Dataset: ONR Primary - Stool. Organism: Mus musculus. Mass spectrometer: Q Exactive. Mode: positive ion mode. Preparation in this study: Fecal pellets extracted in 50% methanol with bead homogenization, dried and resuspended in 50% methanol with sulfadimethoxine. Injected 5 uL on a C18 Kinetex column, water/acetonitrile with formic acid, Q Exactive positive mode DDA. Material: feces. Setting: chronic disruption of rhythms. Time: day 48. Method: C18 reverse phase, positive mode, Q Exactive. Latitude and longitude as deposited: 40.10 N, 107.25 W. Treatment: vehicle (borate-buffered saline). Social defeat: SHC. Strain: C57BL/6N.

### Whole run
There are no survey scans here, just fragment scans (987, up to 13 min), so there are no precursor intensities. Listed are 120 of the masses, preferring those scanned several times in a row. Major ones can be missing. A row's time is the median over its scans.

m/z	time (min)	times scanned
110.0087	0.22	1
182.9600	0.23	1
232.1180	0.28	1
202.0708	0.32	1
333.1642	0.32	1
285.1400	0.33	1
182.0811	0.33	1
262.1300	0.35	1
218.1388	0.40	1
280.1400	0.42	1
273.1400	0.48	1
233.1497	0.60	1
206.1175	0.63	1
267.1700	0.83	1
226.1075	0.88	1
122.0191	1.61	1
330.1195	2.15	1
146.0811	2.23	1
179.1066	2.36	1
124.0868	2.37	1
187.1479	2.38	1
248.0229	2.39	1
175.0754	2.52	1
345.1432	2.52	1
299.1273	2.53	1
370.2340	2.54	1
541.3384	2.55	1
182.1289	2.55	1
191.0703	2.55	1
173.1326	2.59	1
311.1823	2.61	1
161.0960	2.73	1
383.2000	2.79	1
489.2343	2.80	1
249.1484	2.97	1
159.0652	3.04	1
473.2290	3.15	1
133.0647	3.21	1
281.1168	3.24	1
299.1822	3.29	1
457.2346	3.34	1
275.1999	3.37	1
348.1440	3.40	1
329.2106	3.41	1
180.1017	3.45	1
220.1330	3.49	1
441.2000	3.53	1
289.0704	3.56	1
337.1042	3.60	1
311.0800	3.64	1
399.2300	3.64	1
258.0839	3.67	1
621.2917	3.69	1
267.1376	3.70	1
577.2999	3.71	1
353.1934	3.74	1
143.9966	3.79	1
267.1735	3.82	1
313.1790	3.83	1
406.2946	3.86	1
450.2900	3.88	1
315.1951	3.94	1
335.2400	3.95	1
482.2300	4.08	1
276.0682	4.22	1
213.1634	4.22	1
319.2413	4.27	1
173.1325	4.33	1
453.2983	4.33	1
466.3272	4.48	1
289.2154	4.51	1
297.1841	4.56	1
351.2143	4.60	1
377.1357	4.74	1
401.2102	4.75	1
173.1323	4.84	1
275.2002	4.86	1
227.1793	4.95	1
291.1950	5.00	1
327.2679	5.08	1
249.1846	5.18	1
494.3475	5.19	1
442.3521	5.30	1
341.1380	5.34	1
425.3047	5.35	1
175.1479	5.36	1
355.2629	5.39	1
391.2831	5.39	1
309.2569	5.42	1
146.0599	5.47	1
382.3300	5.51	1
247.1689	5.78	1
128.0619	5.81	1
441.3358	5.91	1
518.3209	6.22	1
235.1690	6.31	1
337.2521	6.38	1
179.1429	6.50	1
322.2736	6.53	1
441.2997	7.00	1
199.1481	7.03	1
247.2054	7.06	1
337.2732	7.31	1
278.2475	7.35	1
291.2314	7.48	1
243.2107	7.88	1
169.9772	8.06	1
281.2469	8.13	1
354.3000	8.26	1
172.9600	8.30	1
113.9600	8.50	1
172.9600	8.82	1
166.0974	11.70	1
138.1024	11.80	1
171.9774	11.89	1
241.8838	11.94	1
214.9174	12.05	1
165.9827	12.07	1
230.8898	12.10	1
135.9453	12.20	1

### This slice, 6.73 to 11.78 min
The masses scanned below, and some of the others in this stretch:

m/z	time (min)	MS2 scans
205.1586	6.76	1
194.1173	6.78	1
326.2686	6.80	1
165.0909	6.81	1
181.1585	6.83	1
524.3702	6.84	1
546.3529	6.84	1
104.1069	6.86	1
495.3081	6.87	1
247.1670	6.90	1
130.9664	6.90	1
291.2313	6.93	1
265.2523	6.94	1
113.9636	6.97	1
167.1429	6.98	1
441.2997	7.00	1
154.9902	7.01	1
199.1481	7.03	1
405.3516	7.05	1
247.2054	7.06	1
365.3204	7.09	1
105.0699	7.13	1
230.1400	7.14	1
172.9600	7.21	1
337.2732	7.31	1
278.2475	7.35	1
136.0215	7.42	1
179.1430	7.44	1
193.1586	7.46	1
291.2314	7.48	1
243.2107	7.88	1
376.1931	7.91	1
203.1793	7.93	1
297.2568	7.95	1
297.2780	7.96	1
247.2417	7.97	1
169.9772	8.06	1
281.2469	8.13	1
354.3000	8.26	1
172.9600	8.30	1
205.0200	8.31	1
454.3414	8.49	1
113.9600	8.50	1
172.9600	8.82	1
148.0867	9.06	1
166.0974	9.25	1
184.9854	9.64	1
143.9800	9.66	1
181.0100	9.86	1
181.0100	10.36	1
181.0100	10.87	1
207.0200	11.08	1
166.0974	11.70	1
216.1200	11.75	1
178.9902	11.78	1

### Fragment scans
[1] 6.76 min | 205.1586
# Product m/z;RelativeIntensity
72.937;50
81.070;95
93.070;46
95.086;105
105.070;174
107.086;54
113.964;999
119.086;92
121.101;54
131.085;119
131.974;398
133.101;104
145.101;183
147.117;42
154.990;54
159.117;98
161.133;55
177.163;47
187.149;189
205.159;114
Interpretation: Composition C14H21O+; not identified further. Some main peaks are unassigned, so the spectrum may be mixed.

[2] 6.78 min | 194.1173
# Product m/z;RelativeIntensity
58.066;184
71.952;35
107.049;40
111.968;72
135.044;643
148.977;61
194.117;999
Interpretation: Tentatively (4-carboxyphenyl)methyl-trimethylazanium, C[N+](C)(C)Cc1ccc(C(=O)O)cc1 (C11H16NO2, [M]+). Confidence 0.58.
Peak formulas, by exact mass:
58.066 = C3H8N+
107.049 = C7H7O+ (loss of C4H9NO)
135.044 = C8H7O2+ (loss of C3H9N)
194.117 = C11H16NO2+ (precursor)
Ranked candidates for C11H16NO2 [M]+:
(4-carboxyphenyl)methyl-trimethylazanium, C[N+](C)(C)Cc1ccc(C(=O)O)cc1 0.58
(3-carboxyphenyl)methyl-trimethylazanium, C[N+](C)(C)Cc1cccc(C(=O)O)c1 0.06
something else 0.36

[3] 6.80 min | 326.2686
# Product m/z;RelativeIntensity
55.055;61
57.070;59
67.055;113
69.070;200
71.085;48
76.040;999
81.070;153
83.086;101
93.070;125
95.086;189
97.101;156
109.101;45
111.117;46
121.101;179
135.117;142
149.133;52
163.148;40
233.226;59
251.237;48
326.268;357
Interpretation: Likely the lipid FA 17:1 amide of glycine (C19H35NO3, [M+H]+). Confidence 0.76.
Peak formulas, by exact mass:
55.055 = C4H7+
57.070 = C4H9+
67.055 = C5H7+
69.070 = C5H9+
71.085 = C5H11+
76.040 = C2H6NO2+
81.070 = C6H9+
83.086 = C6H11+
93.070 = C7H9+
95.086 = C7H11+
97.101 = C7H13+
109.101 = C8H13+
111.117 = C8H15+
121.101 = C9H13+
135.117 = C10H15+
149.133 = C11H17+
163.148 = C12H19+
233.226 = C17H29+ (loss of C2H7NO3)
251.237 = C17H31O+ (loss of C2H5NO2)
326.268 = C19H36NO3+ (precursor)

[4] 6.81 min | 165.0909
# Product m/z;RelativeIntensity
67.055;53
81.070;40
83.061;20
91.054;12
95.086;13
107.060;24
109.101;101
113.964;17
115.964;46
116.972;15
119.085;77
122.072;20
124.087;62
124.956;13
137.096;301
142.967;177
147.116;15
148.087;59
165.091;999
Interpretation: Tentatively Duroquinone, CC1=C(C)C(=O)C(C)=C(C)C1=O (C10H12O2, [M+H]+). Confidence 0.62.
Peak formulas, by exact mass:
67.055 = C5H7+ (loss of C5H6O2)
81.070 = C6H9+ (loss of C4H4O2)
91.054 = C7H7+ (loss of C3H6O2)
95.086 = C7H11+ (loss of C3H2O2)
109.101 = C8H13+ (loss of C2O2)
119.085 = C9H11+ (loss of CH2O2)
137.096 = C9H13O+ (loss of CO)
165.091 = C10H13O2+ (precursor)
Ranked candidates for C10H12O2 [M+H]+:
Duroquinone, CC1=C(C)C(=O)C(C)=C(C)C1=O 0.62
CC1=C2CCC(C)C=C2OC1=O 0.04
something else 0.34

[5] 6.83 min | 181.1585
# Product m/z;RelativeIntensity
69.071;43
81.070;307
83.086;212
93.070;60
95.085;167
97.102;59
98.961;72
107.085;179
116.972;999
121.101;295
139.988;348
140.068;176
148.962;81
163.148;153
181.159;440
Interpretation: Composition C12H21O+; not identified further.

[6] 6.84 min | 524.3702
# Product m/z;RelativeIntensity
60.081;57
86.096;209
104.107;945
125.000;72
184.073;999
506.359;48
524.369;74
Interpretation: [M+H]+ of LPC 18:0, C26H54NO7P (rule-based lipid annotation). Branching and the place of the chain on the backbone are not determined.
Peak formulas, by exact mass:
60.081 = C3H10N+
86.096 = C5H12N+
104.107 = C5H14NO+
125.000 = C2H6O4P+
184.073 = C5H15NO4P+
506.359 = C26H53NO6P+ (loss of H2O)
524.369 = C26H55NO7P+ (precursor)

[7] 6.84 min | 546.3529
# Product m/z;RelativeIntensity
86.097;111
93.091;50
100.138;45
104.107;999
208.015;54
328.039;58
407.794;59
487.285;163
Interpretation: Comes out with scan 6, and together they fit one molecule, C26H54NO7P, as [M+H]+ there and [M+Na]+ here. The ion is then C26H54NNaO7P+.
Peak formulas, by exact mass:
86.097 = C5H12N+
104.107 = C5H14NO+

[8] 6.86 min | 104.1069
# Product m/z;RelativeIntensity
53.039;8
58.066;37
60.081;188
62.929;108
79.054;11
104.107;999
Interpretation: Composition C5H14NO+; not identified further. Confidence 1.00. Class: Organonitrogen compounds. Possibly formed in the source.
Peak formulas, by exact mass:
53.039 = C4H5+
58.066 = C3H8N+ (loss of C2H6O)
60.081 = C3H10N+ (loss of C2H4O)
104.107 = C5H14NO+ (precursor)

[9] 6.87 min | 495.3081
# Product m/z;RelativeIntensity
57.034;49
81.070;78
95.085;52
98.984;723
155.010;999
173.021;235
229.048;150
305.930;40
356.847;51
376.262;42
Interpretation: Likely formula C24H47O8P ([M+H]+, ion C24H48O8P+). Confidence 0.98. Class: Glycerophospholipids.
Peak formulas, by exact mass:
57.034 = C3H5O+
81.070 = C6H9+
95.085 = C7H11+
98.984 = H4O4P+
155.010 = C3H8O5P+
173.021 = C3H10O6P+
229.048 = C6H14O7P+

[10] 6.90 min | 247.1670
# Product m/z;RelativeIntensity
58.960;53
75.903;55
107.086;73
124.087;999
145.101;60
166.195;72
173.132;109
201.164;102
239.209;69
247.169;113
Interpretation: Composition C12H19N6+; not identified further. A better scan would help confirm this. Confidence 0.94.
Peak formulas, by exact mass:
107.086 = C8H11+
124.087 = C6H10N3+
247.169 = C12H19N6+ (precursor)

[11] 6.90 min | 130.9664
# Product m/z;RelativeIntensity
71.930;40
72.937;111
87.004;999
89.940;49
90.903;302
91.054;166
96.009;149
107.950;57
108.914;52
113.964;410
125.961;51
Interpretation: Reads as inorganic or metal-containing ion. Confidence 0.80.

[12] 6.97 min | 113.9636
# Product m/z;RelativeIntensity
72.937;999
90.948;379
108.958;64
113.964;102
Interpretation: Reads as iron adduct ion (FeC2H4NO+). Confidence 0.97.

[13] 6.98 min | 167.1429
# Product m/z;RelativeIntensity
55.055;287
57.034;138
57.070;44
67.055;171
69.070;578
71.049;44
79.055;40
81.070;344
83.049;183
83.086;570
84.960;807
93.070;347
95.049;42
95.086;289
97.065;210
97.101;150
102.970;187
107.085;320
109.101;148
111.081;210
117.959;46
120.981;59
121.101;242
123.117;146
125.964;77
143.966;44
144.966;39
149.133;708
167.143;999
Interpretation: Composition C11H19O+; not identified further. Confidence 1.00.
Peak formulas, by exact mass:
55.055 = C4H7+
57.034 = C3H5O+
57.070 = C4H9+
67.055 = C5H7+
69.070 = C5H9+ (loss of C6H10O)
71.049 = C4H7O+ (loss of C7H12)
79.055 = C6H7+ (loss of C5H12O)
81.070 = C6H9+ (loss of C5H10O)
83.049 = C5H7O+ (loss of C6H12)
83.086 = C6H11+ (loss of C5H8O)
93.070 = C7H9+ (loss of C4H10O)
95.049 = C6H7O+ (loss of C5H12)
95.086 = C7H11+ (loss of C4H8O)
97.065 = C6H9O+ (loss of C5H10)
97.101 = C7H13+ (loss of C4H6O)
107.085 = C8H11+ (loss of C3H8O)
109.101 = C8H13+ (loss of C3H6O)
111.081 = C7H11O+ (loss of C4H8)
121.101 = C9H13+ (loss of C2H6O)
123.117 = C9H15+ (loss of C2H4O)
149.133 = C11H17+ (loss of H2O)
167.143 = C11H19O+ (precursor)

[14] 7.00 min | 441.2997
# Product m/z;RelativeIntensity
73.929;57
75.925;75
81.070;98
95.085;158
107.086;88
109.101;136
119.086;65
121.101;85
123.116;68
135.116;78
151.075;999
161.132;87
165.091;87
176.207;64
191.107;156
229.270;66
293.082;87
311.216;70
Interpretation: Tentatively 13'-carboxy-gamma-tocotrienol, CC(=CCCC(C)=CCCC1(C)CCc2cc(O)c(C)c(C)c2O1)CCC=C(C)C(=O)O or a related isomer (C28H40O4, [M+H]+). Confidence 0.52. Class: Prenol lipids.
Peak formulas, by exact mass:
81.070 = C6H9+
95.085 = C7H11+
107.086 = C8H11+
109.101 = C8H13+
119.086 = C9H11+
121.101 = C9H13+
123.116 = C9H15+
135.116 = C10H15+
151.075 = C9H11O2+
161.132 = C12H17+
165.091 = C10H13O2+
191.107 = C12H15O2+
Ranked candidates for C28H40O4 [M+H]+:
13'-carboxy-gamma-tocotrienol, CC(=CCCC(C)=CCCC1(C)CCc2cc(O)c(C)c(C)c2O1)CCC=C(C)C(=O)O 0.34
CC(=CCCC(C)=CCCC1(C)CCc2c(C)c(O)cc(C)c2O1)CCC=C(C)C(=O)O 0.05
something else 0.61

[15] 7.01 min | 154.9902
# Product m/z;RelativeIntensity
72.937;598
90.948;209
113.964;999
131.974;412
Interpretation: Reads as inorganic or metal-containing ion. Confidence 0.80.

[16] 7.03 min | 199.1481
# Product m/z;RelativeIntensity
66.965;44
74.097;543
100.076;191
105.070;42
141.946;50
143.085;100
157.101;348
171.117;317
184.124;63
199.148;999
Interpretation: Composition C15H19+; not identified further. Confidence 1.00.
Peak formulas, by exact mass:
105.070 = C8H9+ (loss of C7H10)
143.085 = C11H11+ (loss of C4H8)
157.101 = C12H13+ (loss of C3H6)
171.117 = C13H15+ (loss of C2H4)
184.124 = C14H16+•
199.148 = C15H19+ (precursor)

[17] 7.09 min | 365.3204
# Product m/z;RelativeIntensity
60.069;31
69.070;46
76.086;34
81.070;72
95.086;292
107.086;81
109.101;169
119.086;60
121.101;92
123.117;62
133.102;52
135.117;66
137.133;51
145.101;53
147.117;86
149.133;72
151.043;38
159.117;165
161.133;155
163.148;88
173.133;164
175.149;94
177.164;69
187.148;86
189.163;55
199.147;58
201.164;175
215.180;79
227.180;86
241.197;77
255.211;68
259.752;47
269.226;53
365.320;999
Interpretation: Best ion formula, uncertain: C27H41+. Confidence 0.88.
Peak formulas, by exact mass:
69.070 = C5H9+
81.070 = C6H9+
95.086 = C7H11+
107.086 = C8H11+
109.101 = C8H13+
119.086 = C9H11+
121.101 = C9H13+
123.117 = C9H15+
133.102 = C10H13+
135.117 = C10H15+
137.133 = C10H17+
145.101 = C11H13+
147.117 = C11H15+
149.133 = C11H17+
159.117 = C12H15+
161.133 = C12H17+
163.148 = C12H19+
173.133 = C13H17+
175.149 = C13H19+
177.164 = C13H21+
187.148 = C14H19+
189.163 = C14H21+
199.147 = C15H19+
201.164 = C15H21+
215.180 = C16H23+
227.180 = C17H23+
255.211 = C19H27+
269.226 = C20H29+ (loss of C7H12)
365.320 = C27H41+ (precursor)

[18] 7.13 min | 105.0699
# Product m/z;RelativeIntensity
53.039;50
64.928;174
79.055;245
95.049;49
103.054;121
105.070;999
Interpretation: Composition C8H9+; not identified further.

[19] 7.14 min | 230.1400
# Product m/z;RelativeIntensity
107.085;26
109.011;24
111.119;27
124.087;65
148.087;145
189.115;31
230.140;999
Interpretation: Likely formula C12H15N5 ([M+H]+, ion C12H16N5+). Confidence 0.83. Class: Diazines. A better scan would help confirm this.
Peak formulas, by exact mass:
107.085 = C8H11+
124.087 = C6H10N3+
148.087 = C8H10N3+ (loss of C4H6N2)
230.140 = C12H16N5+ (precursor)
Ranked candidates for C12H15N5 [M+H]+:
Cc1cc(C)nc(Nc2nc(C)cc(C)n2)n1 0.44
something else 0.56

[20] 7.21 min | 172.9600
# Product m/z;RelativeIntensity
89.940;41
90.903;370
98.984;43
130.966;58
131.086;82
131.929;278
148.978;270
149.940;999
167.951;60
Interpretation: Reads as inorganic or metal-containing ion. Confidence 0.80.

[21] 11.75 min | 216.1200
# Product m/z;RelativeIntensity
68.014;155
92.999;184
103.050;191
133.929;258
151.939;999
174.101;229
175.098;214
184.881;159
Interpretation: Unassigned.

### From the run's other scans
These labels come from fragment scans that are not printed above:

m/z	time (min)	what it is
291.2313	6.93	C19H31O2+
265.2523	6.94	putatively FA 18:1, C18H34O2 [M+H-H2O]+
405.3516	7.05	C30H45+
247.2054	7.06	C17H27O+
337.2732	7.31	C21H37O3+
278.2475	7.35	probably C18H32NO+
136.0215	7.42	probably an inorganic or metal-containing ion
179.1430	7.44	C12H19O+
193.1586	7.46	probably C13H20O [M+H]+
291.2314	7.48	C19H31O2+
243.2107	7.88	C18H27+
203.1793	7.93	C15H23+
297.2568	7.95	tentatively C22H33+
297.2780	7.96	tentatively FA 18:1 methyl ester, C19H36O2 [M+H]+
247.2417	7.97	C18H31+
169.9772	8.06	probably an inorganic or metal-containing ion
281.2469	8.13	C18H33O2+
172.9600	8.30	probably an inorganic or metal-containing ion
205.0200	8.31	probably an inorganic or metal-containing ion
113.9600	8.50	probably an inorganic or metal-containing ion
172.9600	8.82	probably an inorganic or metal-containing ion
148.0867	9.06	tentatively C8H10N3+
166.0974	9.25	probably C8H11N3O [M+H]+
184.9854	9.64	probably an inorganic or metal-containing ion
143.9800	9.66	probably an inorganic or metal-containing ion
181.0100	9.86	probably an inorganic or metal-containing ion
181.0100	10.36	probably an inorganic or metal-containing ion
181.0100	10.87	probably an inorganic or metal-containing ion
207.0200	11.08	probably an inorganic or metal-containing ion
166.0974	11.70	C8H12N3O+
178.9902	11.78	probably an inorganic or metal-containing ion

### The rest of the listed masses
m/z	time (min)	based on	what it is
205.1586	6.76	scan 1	probably C14H21O+ (the spectrum may be mixed)
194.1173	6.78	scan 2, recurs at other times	tentatively (4-carboxyphenyl)methyl-trimethylazanium, C11H16NO2 [M]+, usually a lab contaminant (perhaps background, or a peak's tail)
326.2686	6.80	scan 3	likely FA 17:1 amide of glycine, C19H35NO3 [M+H]+
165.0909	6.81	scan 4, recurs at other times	tentatively Duroquinone, C10H12O2 [M+H]+ (perhaps background, or a peak's tail)
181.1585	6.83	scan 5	probably C12H21O+
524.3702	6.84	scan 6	LPC 18:0, C26H54NO7P [M+H]+
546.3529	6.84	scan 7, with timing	probably [M+Na]+ of the molecule that gives 524.3702 (LPC 18:0)
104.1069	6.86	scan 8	C5H14NO+
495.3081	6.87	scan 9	probably C24H47O8P [M+H]+
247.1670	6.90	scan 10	probably C12H19N6+
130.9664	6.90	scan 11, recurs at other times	probably an inorganic or metal-containing ion (perhaps background, or a peak's tail)
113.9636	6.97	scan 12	probably an iron adduct ion
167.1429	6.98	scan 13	C11H19O+
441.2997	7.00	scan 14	tentatively 13'-carboxy-gamma-tocotrienol or an isomer, C28H40O4 [M+H]+
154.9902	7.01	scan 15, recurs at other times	probably an inorganic or metal-containing ion (perhaps background, or a peak's tail)
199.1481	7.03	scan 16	C15H19+
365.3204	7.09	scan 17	tentatively C27H41+
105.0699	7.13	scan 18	probably C8H9+
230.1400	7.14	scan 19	probably C12H15N5 [M+H]+
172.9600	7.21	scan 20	probably an inorganic or metal-containing ion
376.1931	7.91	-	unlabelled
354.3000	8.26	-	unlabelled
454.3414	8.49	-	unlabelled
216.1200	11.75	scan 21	unlabelled

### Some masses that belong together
- At 6.84 min, 2 masses probably come from one molecule, LPC 18:0 (C26H54NO7P): 524.3702 [M+H]+ and 546.3529 [M+Na]+.